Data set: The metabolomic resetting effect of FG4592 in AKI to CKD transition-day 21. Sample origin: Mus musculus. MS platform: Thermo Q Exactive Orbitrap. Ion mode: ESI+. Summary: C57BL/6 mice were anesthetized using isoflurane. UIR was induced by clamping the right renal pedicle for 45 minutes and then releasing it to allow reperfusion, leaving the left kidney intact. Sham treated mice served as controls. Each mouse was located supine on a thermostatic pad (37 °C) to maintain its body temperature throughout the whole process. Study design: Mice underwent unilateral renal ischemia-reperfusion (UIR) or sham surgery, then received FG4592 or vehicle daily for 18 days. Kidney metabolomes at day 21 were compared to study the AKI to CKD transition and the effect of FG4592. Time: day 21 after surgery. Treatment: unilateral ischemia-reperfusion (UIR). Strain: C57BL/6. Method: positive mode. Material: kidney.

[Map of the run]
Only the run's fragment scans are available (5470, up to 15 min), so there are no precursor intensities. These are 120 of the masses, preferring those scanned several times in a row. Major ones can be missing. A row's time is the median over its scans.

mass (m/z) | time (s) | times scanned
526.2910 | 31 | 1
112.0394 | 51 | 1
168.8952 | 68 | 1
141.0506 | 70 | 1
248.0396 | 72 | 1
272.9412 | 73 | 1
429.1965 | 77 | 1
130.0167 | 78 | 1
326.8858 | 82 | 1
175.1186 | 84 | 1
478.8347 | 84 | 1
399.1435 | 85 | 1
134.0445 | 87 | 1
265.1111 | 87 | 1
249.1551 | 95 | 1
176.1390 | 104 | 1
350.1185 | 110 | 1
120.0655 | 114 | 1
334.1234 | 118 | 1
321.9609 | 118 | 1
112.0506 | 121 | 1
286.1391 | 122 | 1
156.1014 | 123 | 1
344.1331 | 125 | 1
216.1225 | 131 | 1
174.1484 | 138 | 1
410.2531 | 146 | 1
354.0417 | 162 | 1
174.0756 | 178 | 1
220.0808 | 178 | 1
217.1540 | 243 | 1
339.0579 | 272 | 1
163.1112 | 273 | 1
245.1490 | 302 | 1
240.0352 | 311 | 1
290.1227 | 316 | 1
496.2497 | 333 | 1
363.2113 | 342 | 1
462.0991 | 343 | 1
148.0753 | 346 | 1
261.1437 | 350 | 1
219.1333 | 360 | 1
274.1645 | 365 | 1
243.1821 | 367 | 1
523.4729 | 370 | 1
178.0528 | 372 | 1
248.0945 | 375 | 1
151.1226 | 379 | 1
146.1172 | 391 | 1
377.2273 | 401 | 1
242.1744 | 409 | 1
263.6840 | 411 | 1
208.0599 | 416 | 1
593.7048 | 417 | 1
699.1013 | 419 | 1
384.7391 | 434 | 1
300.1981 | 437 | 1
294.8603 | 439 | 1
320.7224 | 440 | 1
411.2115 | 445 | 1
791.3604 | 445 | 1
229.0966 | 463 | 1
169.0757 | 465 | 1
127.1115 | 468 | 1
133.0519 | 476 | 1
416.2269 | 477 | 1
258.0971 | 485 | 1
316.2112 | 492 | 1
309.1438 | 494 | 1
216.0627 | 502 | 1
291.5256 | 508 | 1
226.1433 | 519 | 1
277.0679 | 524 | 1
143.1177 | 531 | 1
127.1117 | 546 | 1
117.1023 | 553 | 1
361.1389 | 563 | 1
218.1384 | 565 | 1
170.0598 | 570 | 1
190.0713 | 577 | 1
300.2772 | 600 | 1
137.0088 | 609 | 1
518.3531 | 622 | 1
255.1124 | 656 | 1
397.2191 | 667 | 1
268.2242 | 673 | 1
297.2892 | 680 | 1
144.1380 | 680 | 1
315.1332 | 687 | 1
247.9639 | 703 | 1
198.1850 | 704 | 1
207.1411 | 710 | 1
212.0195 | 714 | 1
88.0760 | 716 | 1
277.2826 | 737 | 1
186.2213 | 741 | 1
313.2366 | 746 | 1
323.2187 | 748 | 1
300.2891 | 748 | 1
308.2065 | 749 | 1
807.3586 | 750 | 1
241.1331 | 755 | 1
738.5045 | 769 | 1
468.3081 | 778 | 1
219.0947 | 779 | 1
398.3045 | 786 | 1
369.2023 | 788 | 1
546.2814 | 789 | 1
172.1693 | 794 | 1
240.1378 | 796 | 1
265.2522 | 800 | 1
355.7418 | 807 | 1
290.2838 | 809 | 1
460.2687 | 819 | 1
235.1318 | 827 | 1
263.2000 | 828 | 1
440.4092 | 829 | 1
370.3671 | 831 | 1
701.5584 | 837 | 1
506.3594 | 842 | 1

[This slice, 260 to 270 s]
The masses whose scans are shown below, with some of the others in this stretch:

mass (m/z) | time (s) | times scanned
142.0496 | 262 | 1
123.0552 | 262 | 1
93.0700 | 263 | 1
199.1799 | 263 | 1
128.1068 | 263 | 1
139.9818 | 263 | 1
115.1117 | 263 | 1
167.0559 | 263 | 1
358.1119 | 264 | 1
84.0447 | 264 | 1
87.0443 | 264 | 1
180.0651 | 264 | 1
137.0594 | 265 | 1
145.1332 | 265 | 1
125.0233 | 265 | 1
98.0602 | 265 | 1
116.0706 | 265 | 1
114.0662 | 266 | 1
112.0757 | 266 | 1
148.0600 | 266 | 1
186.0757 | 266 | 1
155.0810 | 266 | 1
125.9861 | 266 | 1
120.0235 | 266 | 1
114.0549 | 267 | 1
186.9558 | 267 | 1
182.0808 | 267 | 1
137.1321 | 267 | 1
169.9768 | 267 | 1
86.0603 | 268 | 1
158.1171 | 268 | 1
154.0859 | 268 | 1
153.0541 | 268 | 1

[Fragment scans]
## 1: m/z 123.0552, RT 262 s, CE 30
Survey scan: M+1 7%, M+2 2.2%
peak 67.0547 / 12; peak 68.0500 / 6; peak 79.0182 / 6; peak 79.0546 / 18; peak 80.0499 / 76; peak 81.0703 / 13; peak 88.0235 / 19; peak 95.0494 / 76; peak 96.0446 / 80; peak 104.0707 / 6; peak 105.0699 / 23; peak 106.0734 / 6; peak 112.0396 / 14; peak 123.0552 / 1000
Tentatively Nicotinamide, NC(=O)c1cccnc1 (C6H6N2O, [M+H]+).
Assigned peaks: m/z 123.0552 C6H7N2O+ (precursor); m/z 96.0446 C5H6NO+ loss of HCN; m/z 80.0499 C5H6N+ loss of HNCO; m/z 79.0182 C5H3O+ loss of CH4N2; m/z 68.0500 C4H6N+ loss of C2HNO; m/z 67.0547 C5H7+ loss of CN2O
Chance of each structure for C6H6N2O [M+H]+: Nicotinamide, NC(=O)c1cccnc1 0.65; something else 0.35

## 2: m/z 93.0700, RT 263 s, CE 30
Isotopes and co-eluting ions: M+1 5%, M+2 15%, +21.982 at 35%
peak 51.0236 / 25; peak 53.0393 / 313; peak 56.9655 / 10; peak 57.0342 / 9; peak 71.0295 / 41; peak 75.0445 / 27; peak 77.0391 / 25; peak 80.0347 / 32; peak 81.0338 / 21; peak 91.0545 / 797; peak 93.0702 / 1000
Composition C7H9+; not identified further.

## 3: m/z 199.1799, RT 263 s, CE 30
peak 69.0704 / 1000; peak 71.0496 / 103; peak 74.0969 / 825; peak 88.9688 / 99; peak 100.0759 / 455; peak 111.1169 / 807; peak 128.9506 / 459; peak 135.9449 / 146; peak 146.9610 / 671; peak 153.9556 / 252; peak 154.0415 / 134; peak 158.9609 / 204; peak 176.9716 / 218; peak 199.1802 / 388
Likely formula C11H22N2O ([M+H]+, ion C11H23N2O+). The spectrum may be mixed.
Assigned peaks: m/z 199.1802 C11H23N2O+ (precursor); m/z 111.1169 C8H15+ loss of C3H8N2O; m/z 100.0759 C5H10NO+ loss of C6H13N; m/z 74.0969 C4H12N+ loss of C7H11NO; m/z 71.0496 C4H7O+ loss of C7H16N2; m/z 69.0704 C5H9+ loss of C6H14N2O

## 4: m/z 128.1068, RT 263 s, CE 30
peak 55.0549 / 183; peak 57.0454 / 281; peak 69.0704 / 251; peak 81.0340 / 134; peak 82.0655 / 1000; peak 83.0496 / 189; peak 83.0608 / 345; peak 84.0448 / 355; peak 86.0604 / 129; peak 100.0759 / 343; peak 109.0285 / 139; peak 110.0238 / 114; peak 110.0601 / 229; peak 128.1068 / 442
Likely formula C7H13NO ([M+H]+, ion C7H14NO+). The spectrum may be mixed.
Assigned peaks: m/z 128.1068 C7H14NO+ (precursor); m/z 100.0759 C5H10NO+ loss of C2H4; m/z 86.0604 C4H8NO+ loss of C3H6; m/z 84.0448 C4H6NO+ loss of C3H8; m/z 83.0496 C5H7O+ loss of C2H7N; m/z 82.0655 C5H8N+ loss of C2H6O; m/z 69.0704 C5H9+ loss of C2H5NO; m/z 55.0549 C4H7+ loss of C3H7NO

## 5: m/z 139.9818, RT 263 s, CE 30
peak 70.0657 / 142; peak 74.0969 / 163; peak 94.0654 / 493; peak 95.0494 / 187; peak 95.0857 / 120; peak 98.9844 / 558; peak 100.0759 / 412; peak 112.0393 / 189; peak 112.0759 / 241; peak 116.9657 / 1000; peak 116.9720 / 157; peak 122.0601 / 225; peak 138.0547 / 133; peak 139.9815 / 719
No confident formula. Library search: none. The spectrum may be mixed.

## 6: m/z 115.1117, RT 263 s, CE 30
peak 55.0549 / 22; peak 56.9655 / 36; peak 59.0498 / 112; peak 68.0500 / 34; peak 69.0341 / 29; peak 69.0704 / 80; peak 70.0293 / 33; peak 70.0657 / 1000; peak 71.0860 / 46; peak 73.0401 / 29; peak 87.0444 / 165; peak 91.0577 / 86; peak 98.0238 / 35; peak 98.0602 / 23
Low-mass fragments fit 70.0657 C4H8N+, 69.0704 C5H9+, 59.0498 C3H7O+. No confident formula. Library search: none. The spectrum may be mixed.

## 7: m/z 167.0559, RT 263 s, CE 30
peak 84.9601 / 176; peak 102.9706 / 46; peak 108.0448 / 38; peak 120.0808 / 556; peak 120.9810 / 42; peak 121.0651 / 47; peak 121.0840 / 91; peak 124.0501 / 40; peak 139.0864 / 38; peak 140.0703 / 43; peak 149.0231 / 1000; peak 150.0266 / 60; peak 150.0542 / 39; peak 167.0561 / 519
Likely formula C6H6N4O2 ([M+H]+, ion C6H7N4O2+). The spectrum may be mixed.
Chance of each structure for C6H6N4O2 [M+H]+: 9-Methylxanthine, Cn1cnc2c(=O)[nH]c(=O)[nH]c21 0.05; 3-Methylxanthine, Cn1c(=O)[nH]c(=O)c2[nH]cnc21 0.05; 7-methylxanthine, Cn1cnc2nc(O)nc(O)c21 0.04; something else 0.86

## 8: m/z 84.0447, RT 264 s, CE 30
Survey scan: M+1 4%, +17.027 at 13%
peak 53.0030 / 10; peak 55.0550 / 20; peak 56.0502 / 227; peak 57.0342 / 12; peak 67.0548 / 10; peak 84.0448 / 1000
Likely formula C4H5NO ([M+H]+, ion C4H6NO+).
Assigned peaks: m/z 84.0448 C4H6NO+ (precursor); m/z 57.0342 C3H5O+ loss of HCN; m/z 56.0502 C3H6N+ loss of CO; m/z 53.0030 C3HO+ loss of CH5N

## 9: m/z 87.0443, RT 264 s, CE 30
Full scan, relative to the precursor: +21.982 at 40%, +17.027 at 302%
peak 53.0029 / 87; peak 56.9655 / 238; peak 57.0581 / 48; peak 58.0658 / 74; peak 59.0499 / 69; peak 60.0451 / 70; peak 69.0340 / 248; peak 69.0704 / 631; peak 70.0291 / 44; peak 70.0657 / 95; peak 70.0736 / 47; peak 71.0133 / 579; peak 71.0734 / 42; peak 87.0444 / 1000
Losses from the precursor: H2O to 69.0340, CO to 59.0499. Low-mass fragments fit 71.0133 C3H3O2+, 69.0340 C4H5O+. No confident formula. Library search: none.

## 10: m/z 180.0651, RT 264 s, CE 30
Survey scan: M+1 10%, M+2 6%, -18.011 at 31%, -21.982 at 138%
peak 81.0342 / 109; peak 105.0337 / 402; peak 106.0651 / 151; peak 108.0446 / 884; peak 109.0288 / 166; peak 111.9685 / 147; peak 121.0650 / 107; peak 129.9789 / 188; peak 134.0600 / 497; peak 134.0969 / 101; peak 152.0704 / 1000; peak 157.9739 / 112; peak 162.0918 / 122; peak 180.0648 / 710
Likely formula C9H9NO3 ([M+H]+, ion C9H10NO3+).
Assigned peaks: m/z 180.0648 C9H10NO3+ (precursor); m/z 152.0704 C8H10NO2+ loss of CO; m/z 134.0600 C8H8NO+ loss of CH2O2; m/z 121.0650 C8H9O+ loss of CHNO2; m/z 109.0288 C6H5O2+ loss of C3H5NO; m/z 108.0446 C6H6NO+ loss of C3H4O2; m/z 106.0651 C7H8N+ loss of C2H2O3; m/z 105.0337 C7H5O+ loss of C2H5NO2; m/z 81.0342 C5H5O+ loss of C4H5NO2
Chance of each structure for C9H9NO3 [M+H]+: Hippuric acid, O=C(O)CNC(=O)c1ccccc1 0.10; CC1C(=O)OCc2ccc(C=O)n21 0.10; N-(3,4-dihydroxyphenyl)prop-2-enamide, C=CC(=O)Nc1ccc(O)c(O)c1 0.04; something else 0.76

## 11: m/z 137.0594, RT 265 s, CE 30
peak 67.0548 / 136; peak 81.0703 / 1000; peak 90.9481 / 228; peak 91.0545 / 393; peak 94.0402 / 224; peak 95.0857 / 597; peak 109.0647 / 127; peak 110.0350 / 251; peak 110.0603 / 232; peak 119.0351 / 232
Likely formula C8H8O2 ([M+H]+, ion C8H9O2+). The spectrum may be mixed.

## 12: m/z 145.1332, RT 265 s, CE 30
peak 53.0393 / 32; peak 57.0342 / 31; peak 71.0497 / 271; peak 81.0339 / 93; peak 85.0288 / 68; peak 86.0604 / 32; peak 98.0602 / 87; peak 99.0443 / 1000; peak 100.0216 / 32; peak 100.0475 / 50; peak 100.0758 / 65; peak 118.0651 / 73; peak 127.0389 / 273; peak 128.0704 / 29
Composition C7H17N2O+; not identified further. Another ion of the same compound would help confirm this. Much of the strong signal is not assigned to this ion. The spectrum may be mixed.

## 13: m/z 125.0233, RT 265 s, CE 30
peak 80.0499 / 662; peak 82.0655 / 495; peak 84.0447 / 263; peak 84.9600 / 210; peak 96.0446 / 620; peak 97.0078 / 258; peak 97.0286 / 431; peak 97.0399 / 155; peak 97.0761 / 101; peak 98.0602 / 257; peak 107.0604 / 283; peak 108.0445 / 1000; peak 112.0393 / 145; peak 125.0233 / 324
Tentative composition C6H5O3+. Another ion of the same compound would help confirm this. The spectrum may be mixed.

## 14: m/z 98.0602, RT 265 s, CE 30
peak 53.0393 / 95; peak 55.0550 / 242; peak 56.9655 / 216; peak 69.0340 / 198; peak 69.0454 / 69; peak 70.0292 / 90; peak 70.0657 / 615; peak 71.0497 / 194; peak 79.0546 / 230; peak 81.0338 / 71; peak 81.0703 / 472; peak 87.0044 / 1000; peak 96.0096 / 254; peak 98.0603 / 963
Composition C5H8NO+; not identified further. Possibly formed in the source. The spectrum may be mixed.

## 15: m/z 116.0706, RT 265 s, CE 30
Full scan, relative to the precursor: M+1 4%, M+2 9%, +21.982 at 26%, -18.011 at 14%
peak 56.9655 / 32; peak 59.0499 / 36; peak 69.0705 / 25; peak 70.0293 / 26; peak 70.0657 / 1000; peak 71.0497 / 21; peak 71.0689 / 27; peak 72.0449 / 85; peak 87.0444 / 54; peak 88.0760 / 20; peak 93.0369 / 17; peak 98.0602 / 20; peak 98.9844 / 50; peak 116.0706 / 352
[M+H]+ of C5H9NO2, probably Proline, O=C(O)C1CCCN1.
Assigned peaks: m/z 116.0706 C5H10NO2+ (precursor); m/z 87.0444 C4H7O2+ loss of CH3N; m/z 72.0449 C3H6NO+ loss of C2H4O; m/z 70.0657 C4H8N+ pyrrolinium (proline/pyrrolidine immonium)
Chance of each structure for C5H9NO2 [M+H]+: Proline, O=C(O)C1CCCN1 0.81; something else 0.19

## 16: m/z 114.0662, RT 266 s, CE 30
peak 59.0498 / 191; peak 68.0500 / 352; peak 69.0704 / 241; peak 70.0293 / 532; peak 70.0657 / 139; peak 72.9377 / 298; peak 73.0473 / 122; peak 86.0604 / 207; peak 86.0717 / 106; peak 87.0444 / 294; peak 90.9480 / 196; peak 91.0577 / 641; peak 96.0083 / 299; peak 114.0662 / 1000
Tentative composition C4H8N3O+. This spectrum alone may not be enough to confirm it. The spectrum may be mixed.

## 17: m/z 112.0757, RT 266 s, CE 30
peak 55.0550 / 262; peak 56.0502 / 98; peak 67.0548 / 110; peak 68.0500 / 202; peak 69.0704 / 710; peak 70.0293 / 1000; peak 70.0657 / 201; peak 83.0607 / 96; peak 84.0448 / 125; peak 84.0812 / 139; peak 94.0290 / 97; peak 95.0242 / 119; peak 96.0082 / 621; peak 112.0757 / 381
Likely formula C6H9NO ([M+H]+, ion C6H10NO+). The spectrum may be mixed.
Assigned peaks: m/z 112.0757 C6H10NO+ (precursor); m/z 84.0812 C5H10N+ loss of CO; m/z 84.0448 C4H6NO+ loss of C2H4; m/z 70.0657 C4H8N+ loss of C2H2O; m/z 70.0293 C3H4NO+ loss of C3H6; m/z 69.0704 C5H9+ loss of HNCO; m/z 68.0500 C4H6N+ loss of C2H4O; m/z 67.0548 C5H7+ loss of CH3NO; m/z 56.0502 C3H6N+ loss of C3H4O; m/z 55.0550 C4H7+ loss of C2H3NO

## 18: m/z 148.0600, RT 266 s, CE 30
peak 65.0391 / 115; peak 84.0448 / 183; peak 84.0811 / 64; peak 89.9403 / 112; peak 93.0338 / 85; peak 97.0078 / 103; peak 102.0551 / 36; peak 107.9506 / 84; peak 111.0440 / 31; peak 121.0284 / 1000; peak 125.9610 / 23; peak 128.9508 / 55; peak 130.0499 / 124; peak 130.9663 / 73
Composition C5H10NO4+; not identified further. Much of the strong signal is not assigned to this ion. The spectrum may be mixed.

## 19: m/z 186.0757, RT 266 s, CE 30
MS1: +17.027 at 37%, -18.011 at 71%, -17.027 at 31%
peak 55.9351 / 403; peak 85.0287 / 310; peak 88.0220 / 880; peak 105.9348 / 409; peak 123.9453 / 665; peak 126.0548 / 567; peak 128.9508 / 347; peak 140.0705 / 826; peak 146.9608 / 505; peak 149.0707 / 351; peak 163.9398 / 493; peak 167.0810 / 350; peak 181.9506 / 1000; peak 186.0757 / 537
Tentative composition C8H12NO4+.

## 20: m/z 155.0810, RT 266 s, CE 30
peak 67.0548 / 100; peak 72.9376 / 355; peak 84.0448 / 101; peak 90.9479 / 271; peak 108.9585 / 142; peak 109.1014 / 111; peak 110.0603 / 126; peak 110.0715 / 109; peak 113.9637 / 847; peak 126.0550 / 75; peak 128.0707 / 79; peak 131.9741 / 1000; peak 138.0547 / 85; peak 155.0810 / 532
Tentative composition C7H11N2O2+. Another ion of the same compound would help confirm this. Much of the strong signal is not assigned to this ion. The spectrum may be mixed.

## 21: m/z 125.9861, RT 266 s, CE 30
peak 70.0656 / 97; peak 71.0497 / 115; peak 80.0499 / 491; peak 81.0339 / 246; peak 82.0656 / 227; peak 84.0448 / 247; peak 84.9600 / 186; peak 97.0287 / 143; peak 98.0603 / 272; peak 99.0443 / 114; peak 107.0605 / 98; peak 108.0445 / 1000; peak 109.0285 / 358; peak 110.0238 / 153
No confident formula. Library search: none. The spectrum may be mixed.

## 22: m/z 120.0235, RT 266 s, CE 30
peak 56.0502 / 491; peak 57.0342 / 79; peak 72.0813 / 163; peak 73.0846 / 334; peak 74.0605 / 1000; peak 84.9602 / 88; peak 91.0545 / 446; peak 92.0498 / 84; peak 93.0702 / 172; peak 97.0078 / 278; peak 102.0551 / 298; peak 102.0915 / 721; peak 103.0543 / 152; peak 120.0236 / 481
Low-mass fragments fit 57.0342 C3H5O+. No confident formula. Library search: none. The spectrum may be mixed.

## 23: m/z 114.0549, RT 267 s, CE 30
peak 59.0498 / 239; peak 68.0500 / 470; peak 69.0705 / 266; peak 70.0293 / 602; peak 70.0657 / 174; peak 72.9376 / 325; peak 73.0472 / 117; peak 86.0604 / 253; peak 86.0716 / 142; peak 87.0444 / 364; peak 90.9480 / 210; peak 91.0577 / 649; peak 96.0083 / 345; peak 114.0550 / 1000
Likely formula C5H7NO2 ([M+H]+, ion C5H8NO2+). The spectrum may be mixed.
Assigned peaks: m/z 114.0550 C5H8NO2+ (precursor); m/z 87.0444 C4H7O2+ loss of HCN; m/z 86.0604 C4H8NO+ loss of CO; m/z 70.0657 C4H8N+ loss of CO2; m/z 70.0293 C3H4NO+ loss of C2H4O; m/z 68.0500 C4H6N+ loss of CH2O2; m/z 59.0498 C3H7O+ loss of C2HNO

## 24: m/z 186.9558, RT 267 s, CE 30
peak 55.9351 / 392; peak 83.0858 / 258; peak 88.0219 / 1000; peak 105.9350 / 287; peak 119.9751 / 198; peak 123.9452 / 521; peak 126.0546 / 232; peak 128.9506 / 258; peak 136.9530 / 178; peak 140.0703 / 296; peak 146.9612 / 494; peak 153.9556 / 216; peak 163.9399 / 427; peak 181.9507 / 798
Likely iron adduct ion: FeC4H5NO4+. The spectrum may be mixed.

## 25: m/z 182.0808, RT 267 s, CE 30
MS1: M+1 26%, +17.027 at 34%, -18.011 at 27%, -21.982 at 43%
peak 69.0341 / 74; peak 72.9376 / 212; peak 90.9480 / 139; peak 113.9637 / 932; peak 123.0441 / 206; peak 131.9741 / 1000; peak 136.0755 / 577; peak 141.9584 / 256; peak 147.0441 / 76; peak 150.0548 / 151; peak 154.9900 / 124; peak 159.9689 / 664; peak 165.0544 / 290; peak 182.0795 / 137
Composition C9H12NO3+; not identified further. Possibly formed in the source. Much of the strong signal is not assigned to this ion.

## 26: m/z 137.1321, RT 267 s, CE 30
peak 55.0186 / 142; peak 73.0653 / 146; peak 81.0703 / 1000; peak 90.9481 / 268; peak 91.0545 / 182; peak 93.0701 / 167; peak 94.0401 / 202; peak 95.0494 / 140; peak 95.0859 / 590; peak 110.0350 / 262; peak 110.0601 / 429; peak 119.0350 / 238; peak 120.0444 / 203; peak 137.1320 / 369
Composition C10H17+; not identified further. The spectrum may be mixed.

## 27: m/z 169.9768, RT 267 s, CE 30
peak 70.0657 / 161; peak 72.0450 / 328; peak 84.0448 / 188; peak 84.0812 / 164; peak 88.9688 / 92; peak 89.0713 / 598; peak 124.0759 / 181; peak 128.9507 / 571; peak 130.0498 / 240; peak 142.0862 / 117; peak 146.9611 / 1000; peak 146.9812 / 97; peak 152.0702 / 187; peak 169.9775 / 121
Likely iron adduct ion: FeC4H6N2O2+.

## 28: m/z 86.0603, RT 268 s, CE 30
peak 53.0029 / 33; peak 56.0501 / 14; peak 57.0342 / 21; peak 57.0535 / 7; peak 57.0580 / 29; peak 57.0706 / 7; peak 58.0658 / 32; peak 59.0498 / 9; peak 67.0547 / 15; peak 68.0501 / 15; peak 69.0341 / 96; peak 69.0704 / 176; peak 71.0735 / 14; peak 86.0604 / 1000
Likely formula C4H7NO ([M+H]+, ion C4H8NO+). The spectrum may be mixed.

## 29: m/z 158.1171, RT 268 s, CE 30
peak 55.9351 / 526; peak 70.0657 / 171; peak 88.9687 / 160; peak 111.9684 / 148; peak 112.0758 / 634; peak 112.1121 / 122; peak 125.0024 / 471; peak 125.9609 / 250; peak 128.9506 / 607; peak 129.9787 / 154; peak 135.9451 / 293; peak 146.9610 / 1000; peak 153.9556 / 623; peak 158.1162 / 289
Tentative composition C8H16NO2+. A better scan would help confirm this. Much of the strong signal is not assigned to this ion. The spectrum may be mixed.

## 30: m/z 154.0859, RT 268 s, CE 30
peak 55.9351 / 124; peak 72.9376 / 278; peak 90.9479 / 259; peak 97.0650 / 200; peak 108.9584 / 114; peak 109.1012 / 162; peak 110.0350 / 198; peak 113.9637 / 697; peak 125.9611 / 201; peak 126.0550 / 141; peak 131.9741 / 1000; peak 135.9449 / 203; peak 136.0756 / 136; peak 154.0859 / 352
Tentative composition C8H12NO2+. The spectrum may be mixed.

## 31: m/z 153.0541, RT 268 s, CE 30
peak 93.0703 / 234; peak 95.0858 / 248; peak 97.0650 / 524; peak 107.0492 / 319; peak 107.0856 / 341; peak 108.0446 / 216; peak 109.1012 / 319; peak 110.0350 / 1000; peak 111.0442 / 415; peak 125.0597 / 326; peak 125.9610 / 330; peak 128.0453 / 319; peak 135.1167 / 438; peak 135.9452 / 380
Likely formula C8H8O3 ([M+H]+, ion C8H9O3+). The spectrum may be mixed.

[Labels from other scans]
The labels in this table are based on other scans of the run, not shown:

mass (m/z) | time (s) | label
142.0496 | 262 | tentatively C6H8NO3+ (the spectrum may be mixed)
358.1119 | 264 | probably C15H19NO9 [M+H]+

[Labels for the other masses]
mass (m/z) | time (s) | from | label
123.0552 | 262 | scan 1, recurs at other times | tentatively Nicotinamide, C6H6N2O [M+H]+ (perhaps background, or a peak's tail)
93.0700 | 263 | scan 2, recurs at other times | probably C7H9+ (perhaps background, or a peak's tail)
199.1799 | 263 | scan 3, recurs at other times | probably C11H22N2O [M+H]+ (the spectrum may be mixed) (perhaps background, or a peak's tail)
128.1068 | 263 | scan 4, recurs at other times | probably C7H13NO [M+H]+ (the spectrum may be mixed) (perhaps background, or a peak's tail)
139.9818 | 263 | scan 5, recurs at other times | unassigned (perhaps background, or a peak's tail)
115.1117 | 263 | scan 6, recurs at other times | unassigned (perhaps background, or a peak's tail)
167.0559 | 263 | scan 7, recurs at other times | probably C6H6N4O2 [M+H]+ (the spectrum may be mixed) (perhaps background, or a peak's tail)
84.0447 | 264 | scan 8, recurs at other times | probably C4H5NO [M+H]+ (perhaps background, or a peak's tail)
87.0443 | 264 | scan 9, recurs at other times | unassigned (perhaps background, or a peak's tail)
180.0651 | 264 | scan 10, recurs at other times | probably C9H9NO3 [M+H]+ (perhaps background, or a peak's tail)
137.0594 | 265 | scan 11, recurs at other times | probably C8H8O2 [M+H]+ (the spectrum may be mixed) (perhaps background, or a peak's tail)
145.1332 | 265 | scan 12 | probably C7H17N2O+ (the spectrum may be mixed)
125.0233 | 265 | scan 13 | tentatively C6H5O3+ (the spectrum may be mixed)
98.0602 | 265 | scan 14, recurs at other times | probably C5H8NO+ (the spectrum may be mixed) (perhaps background, or a peak's tail)
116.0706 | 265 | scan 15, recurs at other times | likely Proline, C5H9NO2 [M+H]+ (perhaps background, or a peak's tail)
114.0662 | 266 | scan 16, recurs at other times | tentatively C4H8N3O+ (the spectrum may be mixed) (perhaps background, or a peak's tail)
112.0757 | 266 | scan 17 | probably C6H9NO [M+H]+ (the spectrum may be mixed)
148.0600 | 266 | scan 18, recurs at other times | probably C5H10NO4+ (the spectrum may be mixed) (perhaps background, or a peak's tail)
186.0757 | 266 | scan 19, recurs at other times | tentatively C8H12NO4+ (perhaps background, or a peak's tail)
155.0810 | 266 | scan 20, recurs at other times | tentatively C7H11N2O2+ (the spectrum may be mixed) (perhaps background, or a peak's tail)
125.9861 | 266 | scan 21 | unassigned
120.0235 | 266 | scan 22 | unassigned
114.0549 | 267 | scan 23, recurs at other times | probably C5H7NO2 [M+H]+ (the spectrum may be mixed) (perhaps background, or a peak's tail)
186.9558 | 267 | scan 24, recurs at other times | probably an iron adduct ion (perhaps background, or a peak's tail)
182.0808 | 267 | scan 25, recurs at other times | probably C9H12NO3+ (the spectrum may be mixed) (perhaps background, or a peak's tail)
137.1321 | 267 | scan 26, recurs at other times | probably C10H17+ (the spectrum may be mixed) (perhaps background, or a peak's tail)
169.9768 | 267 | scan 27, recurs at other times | probably an iron adduct ion (perhaps background, or a peak's tail)
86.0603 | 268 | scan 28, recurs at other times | probably C4H7NO [M+H]+ (the spectrum may be mixed) (perhaps background, or a peak's tail)
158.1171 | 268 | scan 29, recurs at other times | tentatively C8H16NO2+ (the spectrum may be mixed) (perhaps background, or a peak's tail)
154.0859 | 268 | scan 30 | tentatively C8H12NO2+ (the spectrum may be mixed)
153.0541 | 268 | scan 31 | probably C8H8O3 [M+H]+ (the spectrum may be mixed)